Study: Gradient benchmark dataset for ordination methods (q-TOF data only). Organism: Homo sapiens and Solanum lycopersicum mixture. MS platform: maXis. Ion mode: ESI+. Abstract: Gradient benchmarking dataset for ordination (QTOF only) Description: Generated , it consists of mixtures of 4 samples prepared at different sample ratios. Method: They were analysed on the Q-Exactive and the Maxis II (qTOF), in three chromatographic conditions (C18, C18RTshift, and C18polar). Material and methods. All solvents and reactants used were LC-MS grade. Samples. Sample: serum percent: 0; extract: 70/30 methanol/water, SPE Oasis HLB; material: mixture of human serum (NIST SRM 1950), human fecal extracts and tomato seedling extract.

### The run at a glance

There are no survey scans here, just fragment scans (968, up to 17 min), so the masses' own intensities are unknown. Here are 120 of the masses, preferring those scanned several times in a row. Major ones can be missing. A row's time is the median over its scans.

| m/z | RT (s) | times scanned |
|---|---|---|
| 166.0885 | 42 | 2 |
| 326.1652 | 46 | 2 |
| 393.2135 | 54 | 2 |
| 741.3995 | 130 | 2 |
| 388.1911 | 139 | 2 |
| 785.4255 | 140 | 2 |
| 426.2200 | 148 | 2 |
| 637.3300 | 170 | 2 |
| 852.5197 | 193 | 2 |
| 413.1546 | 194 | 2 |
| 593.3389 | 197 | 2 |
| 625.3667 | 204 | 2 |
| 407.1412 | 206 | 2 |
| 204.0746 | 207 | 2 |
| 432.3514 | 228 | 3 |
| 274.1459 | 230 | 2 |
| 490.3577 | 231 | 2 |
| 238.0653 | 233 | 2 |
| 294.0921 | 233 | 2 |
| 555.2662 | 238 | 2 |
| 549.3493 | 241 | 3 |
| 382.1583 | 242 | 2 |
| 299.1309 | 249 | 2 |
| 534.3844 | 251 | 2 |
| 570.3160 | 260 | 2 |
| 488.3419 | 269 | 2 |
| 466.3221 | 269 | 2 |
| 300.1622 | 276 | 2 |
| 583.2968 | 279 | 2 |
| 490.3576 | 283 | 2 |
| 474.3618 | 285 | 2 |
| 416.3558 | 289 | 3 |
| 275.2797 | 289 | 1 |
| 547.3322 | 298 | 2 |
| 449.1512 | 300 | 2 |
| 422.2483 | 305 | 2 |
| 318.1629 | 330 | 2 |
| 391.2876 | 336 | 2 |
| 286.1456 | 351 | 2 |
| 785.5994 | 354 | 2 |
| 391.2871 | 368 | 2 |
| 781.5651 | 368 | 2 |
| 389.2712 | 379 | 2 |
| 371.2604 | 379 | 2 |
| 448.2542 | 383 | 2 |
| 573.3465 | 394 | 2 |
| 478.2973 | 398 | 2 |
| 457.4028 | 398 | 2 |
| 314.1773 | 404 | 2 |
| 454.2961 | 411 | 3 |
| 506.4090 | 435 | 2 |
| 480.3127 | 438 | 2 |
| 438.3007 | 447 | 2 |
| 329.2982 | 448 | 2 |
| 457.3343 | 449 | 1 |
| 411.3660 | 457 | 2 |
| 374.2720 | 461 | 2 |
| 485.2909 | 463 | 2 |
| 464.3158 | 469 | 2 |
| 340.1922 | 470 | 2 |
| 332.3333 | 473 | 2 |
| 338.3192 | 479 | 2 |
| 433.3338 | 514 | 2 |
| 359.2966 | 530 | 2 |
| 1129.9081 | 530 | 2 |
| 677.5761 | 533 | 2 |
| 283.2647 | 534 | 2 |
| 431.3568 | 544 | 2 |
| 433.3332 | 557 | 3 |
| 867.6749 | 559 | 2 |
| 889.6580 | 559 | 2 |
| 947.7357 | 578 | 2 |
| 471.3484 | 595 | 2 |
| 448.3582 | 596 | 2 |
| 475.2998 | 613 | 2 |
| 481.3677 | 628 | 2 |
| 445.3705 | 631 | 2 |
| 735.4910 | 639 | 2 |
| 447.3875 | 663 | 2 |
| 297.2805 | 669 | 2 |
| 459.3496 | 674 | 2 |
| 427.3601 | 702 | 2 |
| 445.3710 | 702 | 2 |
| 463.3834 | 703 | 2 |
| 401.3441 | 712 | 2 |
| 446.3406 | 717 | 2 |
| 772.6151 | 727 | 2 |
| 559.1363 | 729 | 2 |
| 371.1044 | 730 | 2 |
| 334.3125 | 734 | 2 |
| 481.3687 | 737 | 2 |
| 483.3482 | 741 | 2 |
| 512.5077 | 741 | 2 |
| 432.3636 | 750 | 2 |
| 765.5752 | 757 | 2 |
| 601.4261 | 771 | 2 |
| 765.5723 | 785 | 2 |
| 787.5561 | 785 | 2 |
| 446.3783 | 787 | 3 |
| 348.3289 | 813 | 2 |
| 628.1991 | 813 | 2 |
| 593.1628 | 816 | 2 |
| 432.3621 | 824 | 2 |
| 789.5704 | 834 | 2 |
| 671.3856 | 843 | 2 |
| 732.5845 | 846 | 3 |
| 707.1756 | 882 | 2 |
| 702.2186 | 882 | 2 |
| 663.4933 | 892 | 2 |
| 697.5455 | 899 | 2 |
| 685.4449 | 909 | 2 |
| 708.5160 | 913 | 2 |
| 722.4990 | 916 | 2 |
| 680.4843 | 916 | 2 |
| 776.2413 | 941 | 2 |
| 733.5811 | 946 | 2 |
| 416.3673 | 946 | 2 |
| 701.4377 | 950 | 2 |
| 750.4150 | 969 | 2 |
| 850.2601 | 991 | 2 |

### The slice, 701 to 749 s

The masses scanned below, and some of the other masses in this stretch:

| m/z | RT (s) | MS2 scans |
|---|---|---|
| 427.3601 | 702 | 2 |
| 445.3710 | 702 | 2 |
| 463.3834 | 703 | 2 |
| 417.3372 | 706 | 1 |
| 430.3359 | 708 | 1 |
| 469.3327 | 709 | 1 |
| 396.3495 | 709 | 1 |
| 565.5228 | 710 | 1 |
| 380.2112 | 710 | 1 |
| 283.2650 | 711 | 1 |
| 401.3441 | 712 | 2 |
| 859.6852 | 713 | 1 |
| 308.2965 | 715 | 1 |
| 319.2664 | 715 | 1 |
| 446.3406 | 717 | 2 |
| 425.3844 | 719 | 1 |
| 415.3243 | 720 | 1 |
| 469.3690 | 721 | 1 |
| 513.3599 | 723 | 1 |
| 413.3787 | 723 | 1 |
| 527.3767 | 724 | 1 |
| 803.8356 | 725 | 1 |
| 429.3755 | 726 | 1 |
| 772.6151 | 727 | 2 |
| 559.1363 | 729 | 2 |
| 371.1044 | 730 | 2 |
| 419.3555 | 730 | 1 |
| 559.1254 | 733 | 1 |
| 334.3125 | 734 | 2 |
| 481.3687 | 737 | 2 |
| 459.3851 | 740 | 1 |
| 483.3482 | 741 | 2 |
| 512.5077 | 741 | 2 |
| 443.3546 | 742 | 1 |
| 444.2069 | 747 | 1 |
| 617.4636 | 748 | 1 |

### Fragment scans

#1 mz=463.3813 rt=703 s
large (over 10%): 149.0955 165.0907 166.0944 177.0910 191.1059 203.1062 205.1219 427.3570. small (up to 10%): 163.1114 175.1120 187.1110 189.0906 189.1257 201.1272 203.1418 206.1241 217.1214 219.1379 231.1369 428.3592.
Likely formula C29H50O4 ([M+H]+, ion C29H51O4+). Confidence 0.98. Class: Prenol lipids.
Peak formulas, by exact mass:
- 149.0955 = C10H13O+
- 163.1114 = C11H15O+
- 165.0907 = C10H13O2+
- 175.1120 = C12H15O+
- 177.0910 = C11H13O2+
- 189.0906 = C12H13O2+
- 191.1059 = C12H15O2+
- 203.1062 = C13H15O2+
- 203.1418 = C14H19O+
- 205.1219 = C13H17O2+
- 217.1214 = C14H17O2+
- 219.1379 = C14H19O2+
- 231.1369 = C15H19O2+
- 427.3570 = C29H47O2+ loss of 2 H2O
Chance of each structure for C29H50O4 [M+H]+:
- Cc1c(C)c2c(c(C)c1O)CCC(C)(CCCC(C)CCCC(C)(O)CCCC(C)(C)O)O2 22%
- Cc1c(C)c2c(c(C)c1O)CCC(C)(CCCC(C)CC(O)CC(C)CCCC(C)(C)O)O2 5%
- CC1=C(C)C(=O)C(CCC(C)(O)CCCC(C)CCCC(C)CCCC(C)CO)=C(C)C1=O 4%
- not listed 69%

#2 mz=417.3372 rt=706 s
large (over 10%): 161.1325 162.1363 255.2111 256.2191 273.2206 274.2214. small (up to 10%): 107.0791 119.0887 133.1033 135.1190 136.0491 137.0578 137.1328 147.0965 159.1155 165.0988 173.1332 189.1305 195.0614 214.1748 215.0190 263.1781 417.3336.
Tentatively Tigogenin, CC1CCC2(OC1)OC1CC3C4CCC5CC(O)CCC5(C)C4CCC3(C)C1C2C (C27H44O3, [M+H]+). Confidence 0.54. Class: Prenol lipids. A better scan would help confirm this.
Peak formulas, by exact mass:
- 137.1328 = C10H17+
- 159.1155 = C12H15+
- 161.1325 = C12H17+
- 255.2111 = C19H27+
- 256.2191 = C19H28+•
- 273.2206 = C19H29O+
- 417.3336 = C27H45O3+ (precursor)
Chance of each structure for C27H44O3 [M+H]+:
- Tigogenin, CC1CCC2(OC1)OC1CC3C4CCC5CC(O)CCC5(C)C4CCC3(C)C1C2C 54%
- CC1CCC2(OC1)OC1CC3C4CCC5CCC(O)CC5(C)C4CCC3(C)C1C2C 9%
- not listed 37%

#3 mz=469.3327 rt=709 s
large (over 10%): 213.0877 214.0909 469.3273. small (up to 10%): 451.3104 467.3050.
Tentative composition C28H46NaO4+. This ion alone may not settle the call. Confidence 0.87.
Peak formulas, by exact mass:
- 213.0877 = C12H14NaO2+
- 469.3273 = C28H46NaO4+ (precursor)

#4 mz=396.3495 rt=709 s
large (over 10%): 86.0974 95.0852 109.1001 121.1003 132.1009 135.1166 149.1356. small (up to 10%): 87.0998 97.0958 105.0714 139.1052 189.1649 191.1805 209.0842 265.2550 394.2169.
Tentatively the lipid FA 18:1 amide of leucine (C24H45NO3, [M+H]+). The call may need more than this one scan. Confidence 0.51.
Peak formulas, by exact mass:
- 95.0852 = C7H11+
- 109.1001 = C8H13+
- 121.1003 = C9H13+
- 132.1009 = C6H14NO2+
- 135.1166 = C10H15+

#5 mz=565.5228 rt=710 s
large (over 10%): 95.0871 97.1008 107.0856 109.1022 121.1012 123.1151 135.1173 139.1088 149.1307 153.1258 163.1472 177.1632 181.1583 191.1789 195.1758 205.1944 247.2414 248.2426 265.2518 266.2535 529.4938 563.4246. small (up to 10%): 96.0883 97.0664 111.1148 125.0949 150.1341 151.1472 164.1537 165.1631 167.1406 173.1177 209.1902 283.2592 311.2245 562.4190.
Ion formula C36H69O4+; adduct and structure open. Confidence 1.00. Class: Fatty Acyls.
Peak formulas, by exact mass:
- 97.1008 = C7H13+
- 107.0856 = C8H11+
- 121.1012 = C9H13+
- 125.0949 = C8H13O+
- 135.1173 = C10H15+
- 151.1472 = C11H19+
- 163.1472 = C12H19+
- 165.1631 = C12H21+
- 173.1177 = C9H17O3+
- 177.1632 = C13H21+
- 181.1583 = C12H21O+
- 191.1789 = C14H23+
- 205.1944 = C15H25+
- 209.1902 = C14H25O+
- 247.2414 = C18H31+
- 265.2518 = C18H33O+

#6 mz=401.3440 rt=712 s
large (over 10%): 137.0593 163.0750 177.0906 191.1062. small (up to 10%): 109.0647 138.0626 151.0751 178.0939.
Ion formula C27H45O2+; adduct and structure open. Confidence 0.99. Class: Prenol lipids.
Peak formulas, by exact mass:
- 109.0647 = C7H9O+
- 137.0593 = C8H9O2+
- 151.0751 = C9H11O2+
- 163.0750 = C10H11O2+
- 177.0906 = C11H13O2+
- 191.1062 = C12H15O2+

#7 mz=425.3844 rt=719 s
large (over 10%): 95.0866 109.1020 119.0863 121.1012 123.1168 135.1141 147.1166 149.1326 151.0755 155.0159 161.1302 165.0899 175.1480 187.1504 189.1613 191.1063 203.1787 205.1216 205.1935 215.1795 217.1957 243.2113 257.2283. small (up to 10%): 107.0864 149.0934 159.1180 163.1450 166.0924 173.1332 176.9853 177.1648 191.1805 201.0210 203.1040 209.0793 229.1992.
Low-mass fragments fit 151.0755 C9H11O2+, 149.1326 C11H17+, 147.1166 C11H15+, 123.1168 C9H15+, 121.1012 C9H13+.

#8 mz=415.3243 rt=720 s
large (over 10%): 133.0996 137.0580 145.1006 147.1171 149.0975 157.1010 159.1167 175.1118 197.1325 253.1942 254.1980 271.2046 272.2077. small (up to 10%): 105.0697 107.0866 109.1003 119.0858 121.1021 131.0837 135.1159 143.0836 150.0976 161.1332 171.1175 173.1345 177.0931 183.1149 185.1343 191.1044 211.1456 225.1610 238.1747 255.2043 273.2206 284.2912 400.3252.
Tentative: diosgenin (C27H42O3, [M+H]+), CC1CCC2(OC1)OC1CC3C4CC=C5CC(O)CCC5(C)C4CCC3(C)C1C2C, or a close isomer. Class: Lipids and lipid-like molecules / Prenol lipids.
Peak formulas, by exact mass:
- 105.0697 = C8H9+
- 109.1003 = C8H13+
- 119.0858 = C9H11+
- 135.1159 = C10H15+
- 145.1006 = C11H13+
- 147.1171 = C11H15+
- 157.1010 = C12H13+
- 159.1167 = C12H15+
- 175.1118 = C12H15O+
- 197.1325 = C15H17+
- 253.1942 = C19H25+
- 271.2046 = C19H27O+

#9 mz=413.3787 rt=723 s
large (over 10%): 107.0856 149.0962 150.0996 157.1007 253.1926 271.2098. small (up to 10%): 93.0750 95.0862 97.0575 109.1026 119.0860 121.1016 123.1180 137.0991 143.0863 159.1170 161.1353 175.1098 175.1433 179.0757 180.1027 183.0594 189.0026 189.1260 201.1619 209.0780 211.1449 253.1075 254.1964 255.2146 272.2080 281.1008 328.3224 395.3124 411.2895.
Low-mass fragments fit 159.1170 C12H15+, 157.1007 C12H13+, 149.0962 C10H13O+, 121.1016 C9H13+, 107.0856 C8H11+.

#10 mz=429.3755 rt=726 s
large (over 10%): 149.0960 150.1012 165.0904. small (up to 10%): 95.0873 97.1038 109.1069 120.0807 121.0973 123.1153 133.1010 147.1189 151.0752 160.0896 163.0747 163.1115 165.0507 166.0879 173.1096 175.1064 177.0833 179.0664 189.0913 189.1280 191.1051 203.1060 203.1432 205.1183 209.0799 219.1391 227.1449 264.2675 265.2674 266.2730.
Ion formula C29H49O2+; adduct and structure open. Confidence 0.95.
Peak formulas, by exact mass:
- 149.0960 = C10H13O+
- 151.0752 = C9H11O2+
- 163.1115 = C11H15O+
- 165.0904 = C10H13O2+
- 189.0913 = C12H13O2+
- 189.1280 = C13H17O+
- 203.1060 = C13H15O2+
- 203.1432 = C14H19O+

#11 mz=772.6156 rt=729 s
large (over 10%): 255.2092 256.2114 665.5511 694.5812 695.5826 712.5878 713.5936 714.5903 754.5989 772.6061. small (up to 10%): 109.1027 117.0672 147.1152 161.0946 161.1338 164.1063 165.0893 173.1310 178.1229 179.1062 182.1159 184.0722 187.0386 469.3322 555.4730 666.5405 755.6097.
Losses from the precursor: H2O to 754.5989, C2H4O2 to 712.5878.

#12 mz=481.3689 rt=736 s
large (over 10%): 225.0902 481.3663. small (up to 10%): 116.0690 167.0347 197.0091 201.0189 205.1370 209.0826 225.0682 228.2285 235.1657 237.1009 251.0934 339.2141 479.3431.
Ion formula C30H50NaO3+; adduct and structure open. This ion alone may not settle the call.

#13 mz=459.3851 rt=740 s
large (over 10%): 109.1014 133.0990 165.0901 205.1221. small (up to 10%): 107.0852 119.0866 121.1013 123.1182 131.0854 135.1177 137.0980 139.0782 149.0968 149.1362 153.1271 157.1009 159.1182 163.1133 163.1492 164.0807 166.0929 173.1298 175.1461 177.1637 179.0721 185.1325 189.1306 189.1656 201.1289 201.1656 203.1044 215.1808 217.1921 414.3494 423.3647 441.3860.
Likely formula C30H50O3 ([M+H]+, ion C30H51O3+). Confidence 0.76. Class: Prenol lipids.
Peak formulas, by exact mass:
- 107.0852 = C8H11+
- 109.1014 = C8H13+
- 121.1013 = C9H13+
- 153.1271 = C10H17O+
- 165.0901 = C10H13O2+
- 177.1637 = C13H21+
- 185.1325 = C14H17+
- 205.1221 = C13H17O2+
Chance of each structure for C30H50O3 [M+H]+:
- CC(=O)C(C)CCCC(C)CCCC(C)CCCC1(C)CCc2c(C)c(O)c(C)c(C)c2O1 15%
- not listed 85%

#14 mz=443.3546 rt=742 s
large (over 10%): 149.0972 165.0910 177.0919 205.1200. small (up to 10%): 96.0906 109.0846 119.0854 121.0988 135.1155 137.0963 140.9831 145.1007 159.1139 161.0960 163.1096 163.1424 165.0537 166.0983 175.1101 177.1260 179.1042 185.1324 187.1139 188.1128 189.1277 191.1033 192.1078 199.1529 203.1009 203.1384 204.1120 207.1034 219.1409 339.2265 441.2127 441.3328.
Ion formula C29H47O3+; adduct and structure open. Confidence 0.95. Class: Prenol lipids.
Peak formulas, by exact mass:
- 119.0854 = C9H11+
- 135.1155 = C10H15+
- 137.0963 = C9H13O+
- 145.1007 = C11H13+
- 161.0960 = C11H13O+
- 165.0537 = C9H9O3+
- 165.0910 = C10H13O2+
- 185.1324 = C14H17+
- 189.1277 = C13H17O+

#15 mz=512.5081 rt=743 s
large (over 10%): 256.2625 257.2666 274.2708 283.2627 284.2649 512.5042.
Ion formula C32H66NO3+; adduct and structure open. Confidence 0.99.
Peak formulas, by exact mass:
- 256.2625 = C16H34NO+
- 283.2627 = C18H35O2+
- 512.5042 = C32H66NO3+ (precursor)

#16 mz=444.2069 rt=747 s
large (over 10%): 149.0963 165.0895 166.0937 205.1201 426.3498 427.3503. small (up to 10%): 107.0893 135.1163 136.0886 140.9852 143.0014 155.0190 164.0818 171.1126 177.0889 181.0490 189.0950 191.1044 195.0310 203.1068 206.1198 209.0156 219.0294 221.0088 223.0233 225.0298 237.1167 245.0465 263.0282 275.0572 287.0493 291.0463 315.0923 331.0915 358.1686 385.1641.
Low-mass fragments fit 149.0963 C10H13O+, 135.1163 C10H15+.

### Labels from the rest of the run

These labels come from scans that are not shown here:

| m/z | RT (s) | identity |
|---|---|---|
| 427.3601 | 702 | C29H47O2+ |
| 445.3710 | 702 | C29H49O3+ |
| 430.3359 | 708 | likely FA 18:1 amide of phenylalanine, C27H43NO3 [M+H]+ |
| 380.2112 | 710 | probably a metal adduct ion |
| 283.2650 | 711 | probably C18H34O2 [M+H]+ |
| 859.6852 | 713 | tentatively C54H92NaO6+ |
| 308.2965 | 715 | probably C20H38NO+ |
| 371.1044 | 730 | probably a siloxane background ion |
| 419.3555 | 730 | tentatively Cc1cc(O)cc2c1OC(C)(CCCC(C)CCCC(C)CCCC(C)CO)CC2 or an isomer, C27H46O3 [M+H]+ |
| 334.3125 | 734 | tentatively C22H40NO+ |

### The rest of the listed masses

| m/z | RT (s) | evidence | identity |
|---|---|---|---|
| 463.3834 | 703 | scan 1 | probably C29H50O4 [M+H]+ |
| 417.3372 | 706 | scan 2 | tentatively Tigogenin, C27H44O3 [M+H]+ |
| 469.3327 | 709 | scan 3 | tentatively C28H46NaO4+ |
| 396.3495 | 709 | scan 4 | tentatively FA 18:1 amide of leucine, C24H45NO3 [M+H]+ |
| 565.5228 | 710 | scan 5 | C36H69O4+ |
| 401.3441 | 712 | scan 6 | C27H45O2+ |
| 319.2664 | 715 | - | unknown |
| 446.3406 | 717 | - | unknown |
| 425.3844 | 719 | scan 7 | unknown |
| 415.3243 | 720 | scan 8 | tentatively diosgenin or an isomer, C27H42O3 [M+H]+ |
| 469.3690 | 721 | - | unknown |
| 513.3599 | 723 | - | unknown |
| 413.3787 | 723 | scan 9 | unknown |
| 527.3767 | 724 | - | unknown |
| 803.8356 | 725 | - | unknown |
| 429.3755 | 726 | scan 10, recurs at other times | C29H49O2+ (perhaps background, or a peak's tail) |
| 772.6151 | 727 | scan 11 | unknown |
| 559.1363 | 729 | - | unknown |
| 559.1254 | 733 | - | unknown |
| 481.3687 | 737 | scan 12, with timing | probably [M+Na]+ of the molecule that gives 459.3851 (C30H50O3) |
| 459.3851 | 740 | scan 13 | probably C30H50O3 [M+H]+ |
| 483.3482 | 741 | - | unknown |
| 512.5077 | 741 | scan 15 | C32H66NO3+ |
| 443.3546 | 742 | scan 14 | C29H47O3+ |
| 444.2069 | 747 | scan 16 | unknown |
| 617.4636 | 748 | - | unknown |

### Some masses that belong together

- At 740 s, 2 masses probably come from one molecule, C30H50O3: 459.3851 [M+H]+ and 481.3687 [M+Na]+.